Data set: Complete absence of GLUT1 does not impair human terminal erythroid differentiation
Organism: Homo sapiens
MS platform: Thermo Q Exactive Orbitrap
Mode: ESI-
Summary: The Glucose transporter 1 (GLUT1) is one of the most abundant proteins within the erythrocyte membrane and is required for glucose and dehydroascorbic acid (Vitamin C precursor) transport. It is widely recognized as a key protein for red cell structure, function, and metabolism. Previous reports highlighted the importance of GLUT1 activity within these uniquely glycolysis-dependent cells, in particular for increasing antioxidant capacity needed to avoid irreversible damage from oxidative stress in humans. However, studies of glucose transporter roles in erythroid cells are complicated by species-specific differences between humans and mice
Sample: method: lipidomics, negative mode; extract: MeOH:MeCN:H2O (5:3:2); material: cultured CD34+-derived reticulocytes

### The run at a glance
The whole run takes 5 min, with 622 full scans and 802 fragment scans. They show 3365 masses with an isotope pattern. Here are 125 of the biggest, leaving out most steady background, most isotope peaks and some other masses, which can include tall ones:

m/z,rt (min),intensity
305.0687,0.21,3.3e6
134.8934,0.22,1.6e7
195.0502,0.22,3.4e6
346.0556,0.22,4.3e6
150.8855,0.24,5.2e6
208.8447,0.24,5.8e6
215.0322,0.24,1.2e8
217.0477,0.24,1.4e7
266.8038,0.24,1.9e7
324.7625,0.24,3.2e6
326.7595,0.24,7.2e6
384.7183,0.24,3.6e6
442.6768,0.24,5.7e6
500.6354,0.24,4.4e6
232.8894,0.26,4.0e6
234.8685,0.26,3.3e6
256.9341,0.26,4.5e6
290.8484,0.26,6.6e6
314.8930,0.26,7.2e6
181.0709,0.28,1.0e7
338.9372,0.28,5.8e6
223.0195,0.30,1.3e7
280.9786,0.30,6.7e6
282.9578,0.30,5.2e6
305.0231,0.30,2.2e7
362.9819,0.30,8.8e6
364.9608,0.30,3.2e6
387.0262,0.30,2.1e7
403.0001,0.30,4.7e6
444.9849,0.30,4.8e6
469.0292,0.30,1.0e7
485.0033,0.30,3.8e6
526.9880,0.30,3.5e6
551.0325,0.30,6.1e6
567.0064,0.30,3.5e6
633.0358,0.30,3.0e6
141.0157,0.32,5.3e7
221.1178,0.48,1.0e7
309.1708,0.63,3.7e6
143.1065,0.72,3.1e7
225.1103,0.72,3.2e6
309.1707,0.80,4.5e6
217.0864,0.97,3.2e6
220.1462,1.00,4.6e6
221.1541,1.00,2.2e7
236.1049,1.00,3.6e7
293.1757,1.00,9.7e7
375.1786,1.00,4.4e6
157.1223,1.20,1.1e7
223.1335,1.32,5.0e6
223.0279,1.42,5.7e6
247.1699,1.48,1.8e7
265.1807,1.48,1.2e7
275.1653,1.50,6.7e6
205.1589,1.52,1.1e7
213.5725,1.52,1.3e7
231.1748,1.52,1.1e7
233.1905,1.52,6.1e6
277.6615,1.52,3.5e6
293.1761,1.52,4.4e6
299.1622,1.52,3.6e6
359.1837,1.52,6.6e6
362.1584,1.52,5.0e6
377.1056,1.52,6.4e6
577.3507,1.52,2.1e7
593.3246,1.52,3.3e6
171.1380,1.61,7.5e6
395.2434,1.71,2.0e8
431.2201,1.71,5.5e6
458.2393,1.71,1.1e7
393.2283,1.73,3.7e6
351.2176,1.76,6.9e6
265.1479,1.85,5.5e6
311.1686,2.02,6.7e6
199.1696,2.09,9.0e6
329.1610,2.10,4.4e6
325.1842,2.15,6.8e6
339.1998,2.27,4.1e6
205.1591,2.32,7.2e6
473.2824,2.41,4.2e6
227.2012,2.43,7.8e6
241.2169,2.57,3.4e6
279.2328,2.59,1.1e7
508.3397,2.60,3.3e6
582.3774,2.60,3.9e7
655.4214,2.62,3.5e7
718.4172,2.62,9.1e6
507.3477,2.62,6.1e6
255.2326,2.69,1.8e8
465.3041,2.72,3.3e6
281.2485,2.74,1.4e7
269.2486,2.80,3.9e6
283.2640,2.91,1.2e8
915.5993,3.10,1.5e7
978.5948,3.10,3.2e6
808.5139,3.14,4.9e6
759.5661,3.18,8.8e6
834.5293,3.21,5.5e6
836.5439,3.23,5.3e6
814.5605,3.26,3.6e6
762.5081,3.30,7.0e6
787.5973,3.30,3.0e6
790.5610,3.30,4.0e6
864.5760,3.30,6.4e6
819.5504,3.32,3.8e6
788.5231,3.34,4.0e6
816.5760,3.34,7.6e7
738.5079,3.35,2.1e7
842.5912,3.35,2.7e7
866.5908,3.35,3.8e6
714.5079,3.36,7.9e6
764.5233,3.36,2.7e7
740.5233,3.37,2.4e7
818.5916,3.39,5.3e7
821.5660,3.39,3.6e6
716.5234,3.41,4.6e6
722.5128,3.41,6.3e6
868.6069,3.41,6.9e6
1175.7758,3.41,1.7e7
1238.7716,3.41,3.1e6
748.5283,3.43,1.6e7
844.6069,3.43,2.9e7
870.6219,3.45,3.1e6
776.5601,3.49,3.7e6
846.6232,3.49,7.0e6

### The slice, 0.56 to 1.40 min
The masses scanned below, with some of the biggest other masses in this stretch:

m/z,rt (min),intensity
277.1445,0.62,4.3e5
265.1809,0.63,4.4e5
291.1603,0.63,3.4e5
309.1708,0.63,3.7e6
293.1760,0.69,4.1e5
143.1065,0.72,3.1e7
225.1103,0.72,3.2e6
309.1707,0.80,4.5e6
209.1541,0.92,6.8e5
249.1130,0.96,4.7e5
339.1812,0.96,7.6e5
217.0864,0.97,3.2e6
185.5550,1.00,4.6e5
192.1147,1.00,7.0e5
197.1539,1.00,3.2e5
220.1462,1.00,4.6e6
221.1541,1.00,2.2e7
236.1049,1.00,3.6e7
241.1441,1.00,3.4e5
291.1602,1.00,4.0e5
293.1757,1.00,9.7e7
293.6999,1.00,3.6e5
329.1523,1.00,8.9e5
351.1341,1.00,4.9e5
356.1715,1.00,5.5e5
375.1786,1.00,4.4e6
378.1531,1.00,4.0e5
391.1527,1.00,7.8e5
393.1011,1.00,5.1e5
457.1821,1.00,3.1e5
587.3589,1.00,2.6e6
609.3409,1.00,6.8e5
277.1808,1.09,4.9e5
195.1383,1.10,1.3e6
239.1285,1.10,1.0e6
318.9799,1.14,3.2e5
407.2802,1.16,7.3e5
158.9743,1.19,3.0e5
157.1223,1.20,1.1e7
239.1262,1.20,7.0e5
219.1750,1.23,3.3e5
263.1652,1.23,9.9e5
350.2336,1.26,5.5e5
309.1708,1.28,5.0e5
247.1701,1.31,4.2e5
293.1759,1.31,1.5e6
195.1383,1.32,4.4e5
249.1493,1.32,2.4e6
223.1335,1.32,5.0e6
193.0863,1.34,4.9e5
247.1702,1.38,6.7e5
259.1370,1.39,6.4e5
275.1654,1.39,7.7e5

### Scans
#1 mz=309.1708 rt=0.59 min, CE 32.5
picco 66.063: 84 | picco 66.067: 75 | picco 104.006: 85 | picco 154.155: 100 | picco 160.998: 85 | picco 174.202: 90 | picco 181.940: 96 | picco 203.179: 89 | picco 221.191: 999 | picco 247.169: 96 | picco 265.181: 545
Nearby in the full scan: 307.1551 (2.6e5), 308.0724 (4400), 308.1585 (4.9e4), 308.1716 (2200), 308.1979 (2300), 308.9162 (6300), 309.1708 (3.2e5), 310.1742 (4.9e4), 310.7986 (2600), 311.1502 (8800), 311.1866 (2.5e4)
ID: The ion is C17H25O5-. Estimated probability 0.97.
Assigned peaks: 203.179 = C15H23- | 221.191 = C15H25O- | 247.169 = C16H23O2-

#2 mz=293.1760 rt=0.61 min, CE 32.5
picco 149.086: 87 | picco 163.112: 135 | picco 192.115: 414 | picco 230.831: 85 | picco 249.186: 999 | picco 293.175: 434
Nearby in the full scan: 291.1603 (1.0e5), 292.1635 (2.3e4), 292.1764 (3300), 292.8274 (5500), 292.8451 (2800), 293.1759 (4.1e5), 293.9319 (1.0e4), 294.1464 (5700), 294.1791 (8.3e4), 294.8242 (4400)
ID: The ion is C17H25O4-. A better scan would help confirm this.

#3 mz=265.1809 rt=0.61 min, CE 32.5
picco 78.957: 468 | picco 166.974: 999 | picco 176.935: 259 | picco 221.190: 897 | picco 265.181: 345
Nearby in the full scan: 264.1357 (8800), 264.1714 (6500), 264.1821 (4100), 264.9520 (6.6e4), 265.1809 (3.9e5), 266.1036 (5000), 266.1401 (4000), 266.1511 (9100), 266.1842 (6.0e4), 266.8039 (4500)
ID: Ion formula probably C16H25O3-. Some main peaks are unassigned, so the spectrum may be mixed.

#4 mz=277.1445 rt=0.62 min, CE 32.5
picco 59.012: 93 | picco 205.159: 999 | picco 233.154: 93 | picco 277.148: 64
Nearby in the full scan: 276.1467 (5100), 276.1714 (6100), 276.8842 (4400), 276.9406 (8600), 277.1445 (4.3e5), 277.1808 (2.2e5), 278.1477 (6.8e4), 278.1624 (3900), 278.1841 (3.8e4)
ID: Likely formula C16H22O4 ([M-H]-, ion C16H21O4-). Estimated probability 0.93.
Assigned peaks: 205.159 = C14H21O- | 233.154 = C15H21O2-
Chance of each structure for C16H22O4 [M-H]-: CC1(C)CCCC2(C)C3C(=CCC12)C(=O)OC3OC=O: 0.12 | Octyl hydrogen phthalate, CCCCCCCCOC(=O)c1ccccc1C(=O)O: 0.03 | CC1=C(C(=O)C(=O)O)C(C)(C=O)CC2CC(C)(C)CC12: 0.03 | something else: 0.82

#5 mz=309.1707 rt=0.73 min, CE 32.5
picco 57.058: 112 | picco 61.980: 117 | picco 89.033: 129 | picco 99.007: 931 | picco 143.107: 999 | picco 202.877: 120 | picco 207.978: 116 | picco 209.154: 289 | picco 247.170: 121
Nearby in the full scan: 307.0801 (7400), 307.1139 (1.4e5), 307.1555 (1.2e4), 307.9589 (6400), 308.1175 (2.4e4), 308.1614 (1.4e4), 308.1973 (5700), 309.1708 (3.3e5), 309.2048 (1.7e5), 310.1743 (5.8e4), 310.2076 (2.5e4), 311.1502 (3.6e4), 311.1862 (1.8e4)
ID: Ion formula probably C17H25O5-.

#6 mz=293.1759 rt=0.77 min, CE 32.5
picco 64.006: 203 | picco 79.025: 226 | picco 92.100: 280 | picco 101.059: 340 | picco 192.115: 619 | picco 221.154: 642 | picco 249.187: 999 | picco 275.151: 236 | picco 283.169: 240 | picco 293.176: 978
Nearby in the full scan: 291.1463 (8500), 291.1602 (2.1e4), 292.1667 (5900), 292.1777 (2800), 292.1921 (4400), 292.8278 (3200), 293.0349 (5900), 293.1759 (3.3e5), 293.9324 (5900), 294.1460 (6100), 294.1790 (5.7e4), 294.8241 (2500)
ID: The ion is C17H25O4-. A better scan would help confirm this.

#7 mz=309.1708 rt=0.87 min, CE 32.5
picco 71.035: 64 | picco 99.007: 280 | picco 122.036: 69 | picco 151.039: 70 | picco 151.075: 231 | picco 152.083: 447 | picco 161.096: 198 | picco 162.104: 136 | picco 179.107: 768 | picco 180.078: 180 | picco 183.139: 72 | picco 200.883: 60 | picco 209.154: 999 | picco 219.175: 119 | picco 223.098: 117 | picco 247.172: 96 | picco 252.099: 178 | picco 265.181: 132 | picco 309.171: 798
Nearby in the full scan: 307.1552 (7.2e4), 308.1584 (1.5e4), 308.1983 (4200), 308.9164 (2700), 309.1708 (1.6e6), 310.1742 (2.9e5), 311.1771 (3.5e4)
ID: Likely formula C17H26O5 ([M-H]-, ion C17H25O5-). Estimated probability 0.87.
Assigned peaks: 99.007 = C4H3O3- | 151.039 = C8H7O3- | 151.075 = C9H11O2- | 152.083 = C9H12O2-• | 161.096 = C11H13O- | 162.104 = C11H14O-• | 179.107 = C11H15O2- | 180.078 = C10H12O3-• | 183.139 = C11H19O2- | 209.154 = C13H21O2- | 219.175 = C15H23O- | 252.099 = C13H16O5-• | 265.181 = C16H25O3- | 309.171 = C17H25O5- (precursor)

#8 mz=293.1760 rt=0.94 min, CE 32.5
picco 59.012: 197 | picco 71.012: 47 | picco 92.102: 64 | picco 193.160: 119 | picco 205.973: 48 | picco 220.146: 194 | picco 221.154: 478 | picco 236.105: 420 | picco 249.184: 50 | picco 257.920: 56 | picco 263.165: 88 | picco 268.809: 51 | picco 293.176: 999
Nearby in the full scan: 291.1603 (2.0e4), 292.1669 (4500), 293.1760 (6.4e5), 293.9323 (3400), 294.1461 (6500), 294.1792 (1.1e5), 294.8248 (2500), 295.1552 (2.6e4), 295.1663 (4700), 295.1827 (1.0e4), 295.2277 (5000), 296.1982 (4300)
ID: The ion is C17H25O4-. A better scan would help confirm this.

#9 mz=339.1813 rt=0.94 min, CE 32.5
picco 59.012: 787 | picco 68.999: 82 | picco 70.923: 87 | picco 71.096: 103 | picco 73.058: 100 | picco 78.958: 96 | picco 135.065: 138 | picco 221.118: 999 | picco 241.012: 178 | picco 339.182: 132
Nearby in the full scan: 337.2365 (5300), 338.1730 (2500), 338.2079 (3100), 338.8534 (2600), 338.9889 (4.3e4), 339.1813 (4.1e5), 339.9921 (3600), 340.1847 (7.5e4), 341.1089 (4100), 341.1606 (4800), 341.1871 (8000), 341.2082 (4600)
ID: The ion is C18H27O6-. This ion alone may not settle the call. Some main peaks are unassigned, so the spectrum may be mixed.

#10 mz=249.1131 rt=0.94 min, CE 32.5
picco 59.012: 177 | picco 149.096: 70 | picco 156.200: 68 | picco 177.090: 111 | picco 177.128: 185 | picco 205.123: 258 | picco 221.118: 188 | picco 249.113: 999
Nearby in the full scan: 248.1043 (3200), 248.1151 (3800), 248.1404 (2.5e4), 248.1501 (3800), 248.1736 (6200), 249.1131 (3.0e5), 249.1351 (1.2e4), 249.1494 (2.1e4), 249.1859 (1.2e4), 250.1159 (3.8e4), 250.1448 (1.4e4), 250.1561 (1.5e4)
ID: Likely formula C14H18O4 ([M-H]-, ion C14H17O4-). Estimated probability 0.93.
Assigned peaks: 149.096 = C10H13O- | 177.090 = C11H13O2- | 177.128 = C12H17O- | 205.123 = C13H17O2- | 221.118 = C13H17O3- | 249.113 = C14H17O4- (precursor)
Chance of each structure for C14H18O4 [M-H]-: CC1=C(C)C2(C)OC1(C)C1(C)C(=O)OC(=O)C21C: 0.06 | CC1(C)CC2(C)C(=O)OC3OC(=O)C4CCC1C342: 0.06 | C=C1C(=O)OC2C1CCC1(C)COC(=O)C(C)C21: 0.04 | CCC12CCC(=O)C(CCC(=O)O)=C1CCC2=O: 0.03 | something else: 0.81

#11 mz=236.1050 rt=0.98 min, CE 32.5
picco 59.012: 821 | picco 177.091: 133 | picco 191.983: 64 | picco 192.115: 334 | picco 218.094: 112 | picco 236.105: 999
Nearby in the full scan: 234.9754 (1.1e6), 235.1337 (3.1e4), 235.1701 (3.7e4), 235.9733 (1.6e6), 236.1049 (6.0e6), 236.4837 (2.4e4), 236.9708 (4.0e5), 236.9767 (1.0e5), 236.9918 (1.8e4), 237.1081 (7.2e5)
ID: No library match. No confident formula. Losses from the precursor: H2O to 218.094, CO2 to 192.115.

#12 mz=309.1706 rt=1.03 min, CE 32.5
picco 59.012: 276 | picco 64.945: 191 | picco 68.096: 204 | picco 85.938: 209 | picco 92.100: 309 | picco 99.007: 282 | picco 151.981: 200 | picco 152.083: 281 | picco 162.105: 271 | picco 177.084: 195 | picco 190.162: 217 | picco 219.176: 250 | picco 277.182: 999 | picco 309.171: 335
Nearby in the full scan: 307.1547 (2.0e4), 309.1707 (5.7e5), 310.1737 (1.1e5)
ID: The ion is C17H25O5-. A better scan would help confirm this.

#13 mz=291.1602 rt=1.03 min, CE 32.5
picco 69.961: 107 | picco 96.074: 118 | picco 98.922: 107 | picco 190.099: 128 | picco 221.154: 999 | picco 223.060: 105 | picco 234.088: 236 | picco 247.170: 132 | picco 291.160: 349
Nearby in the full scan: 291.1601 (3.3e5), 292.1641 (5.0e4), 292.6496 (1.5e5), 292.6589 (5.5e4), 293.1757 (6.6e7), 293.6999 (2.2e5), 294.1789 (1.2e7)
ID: Likely formula C17H24O4 ([M-H]-, ion C17H23O4-). Estimated probability 0.96.
Assigned peaks: 190.099 = C12H14O2-• | 221.154 = C14H21O2- | 234.088 = C13H14O4-• | 247.170 = C16H23O2- | 291.160 = C17H23O4- (precursor)

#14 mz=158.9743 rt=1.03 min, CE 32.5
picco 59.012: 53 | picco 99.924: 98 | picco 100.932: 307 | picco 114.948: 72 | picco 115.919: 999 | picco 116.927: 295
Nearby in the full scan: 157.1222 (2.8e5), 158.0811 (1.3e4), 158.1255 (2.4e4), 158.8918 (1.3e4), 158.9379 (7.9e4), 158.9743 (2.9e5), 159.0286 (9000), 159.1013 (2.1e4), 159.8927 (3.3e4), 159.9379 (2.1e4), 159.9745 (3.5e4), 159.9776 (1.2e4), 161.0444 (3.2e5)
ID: Likely inorganic or metal-containing ion. Estimated probability 0.80.

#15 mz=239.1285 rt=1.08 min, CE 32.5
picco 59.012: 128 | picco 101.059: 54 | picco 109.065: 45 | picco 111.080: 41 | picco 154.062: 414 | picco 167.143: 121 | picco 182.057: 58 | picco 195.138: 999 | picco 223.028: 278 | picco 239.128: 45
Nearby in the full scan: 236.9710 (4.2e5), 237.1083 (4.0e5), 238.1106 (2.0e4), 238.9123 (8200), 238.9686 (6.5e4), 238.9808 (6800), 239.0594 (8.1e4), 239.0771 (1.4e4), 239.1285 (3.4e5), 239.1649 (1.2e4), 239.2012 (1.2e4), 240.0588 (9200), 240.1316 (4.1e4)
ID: Likely formula C13H20O4 ([M-H]-, ion C13H19O4-). Estimated probability 0.97.
Assigned peaks: 101.059 = C5H9O2- | 109.065 = C7H9O- | 111.080 = C7H11O- | 154.062 = C8H10O3-• | 167.143 = C11H19O- | 195.138 = C12H19O2- | 239.128 = C13H19O4- (precursor)
Chance of each structure for C13H20O4 [M-H]-: CC(C)CC(=O)C1=C(O)C(CC(C)C)OC1=O: 0.07 | CC(C)(C)C(=O)C1(O)OC(=O)C=C1C(C)(C)C (in silico): 0.07 | something else: 0.86

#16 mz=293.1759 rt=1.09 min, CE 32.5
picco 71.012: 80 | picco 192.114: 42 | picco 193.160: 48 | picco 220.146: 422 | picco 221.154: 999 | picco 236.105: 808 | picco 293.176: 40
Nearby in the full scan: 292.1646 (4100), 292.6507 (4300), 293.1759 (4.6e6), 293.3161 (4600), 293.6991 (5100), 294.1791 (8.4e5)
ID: Likely formula C17H26O4 ([M-H]-, ion C17H25O4-). Estimated probability 0.98.
Assigned peaks: 220.146 = C14H20O2-• | 221.154 = C14H21O2- | 236.105 = C13H16O4-• | 293.176 = C17H25O4- (precursor)
Chance of each structure for C17H26O4 [M-H]-: CC(C)(C)C1=CC(O)(CCC(=O)O)C=C(C(C)(C)C)C1=O: 0.32 | CCOC(=O)C1=CC(O)(C(C)(C)C)C(=O)C(C(C)(C)C)=C1: 0.04 | (3,5-ditert-butyl-4-hydroxyphenyl) 3-hydroxypropanoate, CC(C)(C)c1cc(OC(=O)CCO)cc(C(C)(C)C)c1O: 0.04 | something else: 0.60

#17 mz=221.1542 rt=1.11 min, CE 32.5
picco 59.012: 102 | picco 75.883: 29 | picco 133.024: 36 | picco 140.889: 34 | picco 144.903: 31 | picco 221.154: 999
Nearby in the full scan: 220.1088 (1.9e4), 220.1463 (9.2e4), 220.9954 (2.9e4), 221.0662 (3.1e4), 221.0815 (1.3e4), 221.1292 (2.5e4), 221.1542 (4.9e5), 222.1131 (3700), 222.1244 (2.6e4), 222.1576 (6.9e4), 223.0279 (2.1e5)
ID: Comes out with scan 16, which has this ion among its fragments, so it may be a piece broken off in the ion source. Without that clue: The ion is C14H21O2-. May be an in-source fragment.

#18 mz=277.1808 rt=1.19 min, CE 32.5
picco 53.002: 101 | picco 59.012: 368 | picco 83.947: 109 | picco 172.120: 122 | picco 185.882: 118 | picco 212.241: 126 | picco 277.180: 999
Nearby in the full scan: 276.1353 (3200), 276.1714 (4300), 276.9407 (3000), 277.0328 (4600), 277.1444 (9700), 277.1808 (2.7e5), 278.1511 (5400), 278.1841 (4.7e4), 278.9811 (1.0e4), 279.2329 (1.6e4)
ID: Ion formula probably C17H25O3-.

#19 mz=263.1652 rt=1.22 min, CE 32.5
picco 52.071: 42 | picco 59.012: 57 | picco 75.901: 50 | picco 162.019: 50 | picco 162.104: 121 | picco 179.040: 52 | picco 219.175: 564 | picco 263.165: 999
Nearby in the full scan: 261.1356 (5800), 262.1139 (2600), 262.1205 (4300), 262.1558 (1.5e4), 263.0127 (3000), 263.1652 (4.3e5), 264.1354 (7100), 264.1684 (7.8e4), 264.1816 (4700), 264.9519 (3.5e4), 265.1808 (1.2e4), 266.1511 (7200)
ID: Likely formula C16H24O3 ([M-H]-, ion C16H23O3-). Estimated probability 0.80.
Assigned peaks: 162.104 = C11H14O-• | 219.175 = C15H23O- | 263.165 = C16H23O3- (precursor)

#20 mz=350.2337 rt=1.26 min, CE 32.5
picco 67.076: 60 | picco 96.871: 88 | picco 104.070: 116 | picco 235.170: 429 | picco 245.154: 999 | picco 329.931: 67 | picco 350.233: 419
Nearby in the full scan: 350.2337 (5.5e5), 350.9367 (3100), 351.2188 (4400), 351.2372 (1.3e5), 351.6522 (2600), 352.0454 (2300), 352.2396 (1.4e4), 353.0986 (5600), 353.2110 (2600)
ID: Ion formula probably C20H32NO4-. Estimated probability 0.72.
Assigned peaks: 104.070 = C4H10NO2- | 245.154 = C16H21O2- | 350.233 = C20H32NO4- (precursor)

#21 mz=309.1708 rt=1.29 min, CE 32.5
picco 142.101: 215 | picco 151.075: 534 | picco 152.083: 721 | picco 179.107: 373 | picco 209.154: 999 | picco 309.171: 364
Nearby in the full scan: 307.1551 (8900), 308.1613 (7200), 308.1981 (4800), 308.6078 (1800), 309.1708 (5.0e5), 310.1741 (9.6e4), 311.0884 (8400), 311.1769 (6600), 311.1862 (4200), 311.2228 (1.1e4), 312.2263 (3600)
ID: The ion is C17H25O5-. Estimated probability 0.97.
Assigned peaks: 151.075 = C9H11O2- | 152.083 = C9H12O2-• | 179.107 = C11H15O2- | 209.154 = C13H21O2- | 309.171 = C17H25O5- (precursor)

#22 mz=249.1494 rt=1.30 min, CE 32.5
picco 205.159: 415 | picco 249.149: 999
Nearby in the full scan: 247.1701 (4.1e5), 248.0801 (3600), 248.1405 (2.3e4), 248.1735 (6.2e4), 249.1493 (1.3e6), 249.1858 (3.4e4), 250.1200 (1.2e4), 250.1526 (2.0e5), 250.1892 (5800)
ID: The ion is C15H21O3-. Estimated probability 0.96.
Assigned peaks: 205.159 = C14H21O- | 249.149 = C15H21O3- (precursor)

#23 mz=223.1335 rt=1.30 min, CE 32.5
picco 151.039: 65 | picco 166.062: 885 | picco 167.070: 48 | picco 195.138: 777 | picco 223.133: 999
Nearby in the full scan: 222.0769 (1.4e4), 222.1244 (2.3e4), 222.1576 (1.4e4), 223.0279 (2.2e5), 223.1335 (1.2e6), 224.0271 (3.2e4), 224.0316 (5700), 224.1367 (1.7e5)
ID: Likely formula C13H20O3 ([M-H]-, ion C13H19O3-). Estimated probability 0.99.
Assigned peaks: 151.039 = C8H7O3- | 166.062 = C9H10O3-• | 167.070 = C9H11O3- | 195.138 = C12H19O2- | 223.133 = C13H19O3- (precursor)

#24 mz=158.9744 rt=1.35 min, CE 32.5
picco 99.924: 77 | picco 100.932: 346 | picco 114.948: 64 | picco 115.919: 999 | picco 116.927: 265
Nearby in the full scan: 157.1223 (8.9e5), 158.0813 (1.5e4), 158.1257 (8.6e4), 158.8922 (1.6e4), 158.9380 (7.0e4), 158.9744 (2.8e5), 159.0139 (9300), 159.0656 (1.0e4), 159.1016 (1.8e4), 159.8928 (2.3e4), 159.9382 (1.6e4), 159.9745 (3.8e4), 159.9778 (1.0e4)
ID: Likely inorganic or metal-containing ion. Estimated probability 0.80.

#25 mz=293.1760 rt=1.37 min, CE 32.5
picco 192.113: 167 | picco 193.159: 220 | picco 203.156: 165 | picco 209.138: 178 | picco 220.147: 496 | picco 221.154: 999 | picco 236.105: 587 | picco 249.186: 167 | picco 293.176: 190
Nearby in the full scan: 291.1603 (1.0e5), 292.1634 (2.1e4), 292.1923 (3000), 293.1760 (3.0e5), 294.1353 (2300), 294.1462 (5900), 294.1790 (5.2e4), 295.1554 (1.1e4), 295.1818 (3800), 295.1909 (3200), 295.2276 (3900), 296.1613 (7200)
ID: The ion is C17H25O4-. A better scan would help confirm this. Estimated probability 0.98.
Assigned peaks: 193.159 = C13H21O- | 221.154 = C14H21O2- | 236.105 = C13H16O4-• | 293.176 = C17H25O4- (precursor)

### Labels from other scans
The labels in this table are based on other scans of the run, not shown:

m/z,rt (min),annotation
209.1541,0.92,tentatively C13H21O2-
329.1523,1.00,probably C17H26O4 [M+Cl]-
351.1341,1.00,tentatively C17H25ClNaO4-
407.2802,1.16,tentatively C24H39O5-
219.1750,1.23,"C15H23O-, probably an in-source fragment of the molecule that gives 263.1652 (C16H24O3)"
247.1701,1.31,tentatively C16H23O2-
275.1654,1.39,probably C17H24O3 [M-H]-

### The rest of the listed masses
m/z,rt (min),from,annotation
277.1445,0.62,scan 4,probably C16H22O4 [M-H]-
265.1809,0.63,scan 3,tentatively C16H25O3- (the spectrum may be mixed)
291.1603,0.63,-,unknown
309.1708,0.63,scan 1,C17H25O5-
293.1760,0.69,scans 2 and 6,probably C17H25O4-
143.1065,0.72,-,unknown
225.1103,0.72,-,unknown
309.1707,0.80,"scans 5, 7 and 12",probably C17H26O5 [M-H]-
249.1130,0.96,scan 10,probably C14H18O4 [M-H]-
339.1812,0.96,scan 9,probably C18H27O6- (the spectrum may be mixed)
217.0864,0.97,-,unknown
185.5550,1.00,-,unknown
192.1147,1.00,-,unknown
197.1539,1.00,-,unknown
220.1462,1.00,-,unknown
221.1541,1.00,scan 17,probably C14H21O2-
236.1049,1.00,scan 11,unknown
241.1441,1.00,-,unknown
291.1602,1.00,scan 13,probably C17H24O4 [M-H]-
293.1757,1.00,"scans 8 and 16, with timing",probably [M-H]- of the molecule that gives 329.1523 (C17H26O4)
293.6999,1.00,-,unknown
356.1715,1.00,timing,probably [M+NO3]- of the molecule that gives 329.1523 (C17H26O4)
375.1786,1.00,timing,probably [M-H+CH3COONa]- of the molecule that gives 329.1523 (C17H26O4)
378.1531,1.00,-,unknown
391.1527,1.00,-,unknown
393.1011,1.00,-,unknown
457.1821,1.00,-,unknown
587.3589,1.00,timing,probably [2M-H]- of the molecule that gives 329.1523 (C17H26O4)
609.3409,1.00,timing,probably [2M+Na-2H]- of the molecule that gives 329.1523 (C17H26O4)
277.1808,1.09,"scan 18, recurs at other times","tentatively C17H25O3- (perhaps background, or a peak's tail)"
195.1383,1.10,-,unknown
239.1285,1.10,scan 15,probably C13H20O4 [M-H]-
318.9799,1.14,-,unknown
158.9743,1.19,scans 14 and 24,probably an inorganic or metal-containing ion
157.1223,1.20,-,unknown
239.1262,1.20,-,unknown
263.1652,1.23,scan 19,probably C16H24O3 [M-H]-
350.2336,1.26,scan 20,tentatively C20H32NO4-
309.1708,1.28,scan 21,C17H25O5-
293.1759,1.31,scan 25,probably C17H25O4-
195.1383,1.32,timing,probably an in-source fragment of the molecule that gives 223.1335 (C13H20O3)
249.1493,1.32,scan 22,C15H21O3-
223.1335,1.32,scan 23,probably C13H20O3 [M-H]-
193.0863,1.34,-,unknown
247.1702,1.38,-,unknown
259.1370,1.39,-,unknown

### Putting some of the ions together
- At 1.00 min, 6 masses probably come from one molecule, C17H26O4: 329.1523 [M+Cl]-, 293.1757 [M-H]-, 356.1715 [M+NO3]-, 375.1786 [M-H+CH3COONa]-, 587.3589 [2M-H]- and 609.3409 [2M+Na-2H]-.
- At 1.23 min, 2 masses probably come from one molecule, C16H24O3: 263.1652 [M-H]- and 219.1750 fragment.
- At 1.32 min, 2 masses probably come from one molecule, C13H20O3: 223.1335 [M-H]- and 195.1383 fragment.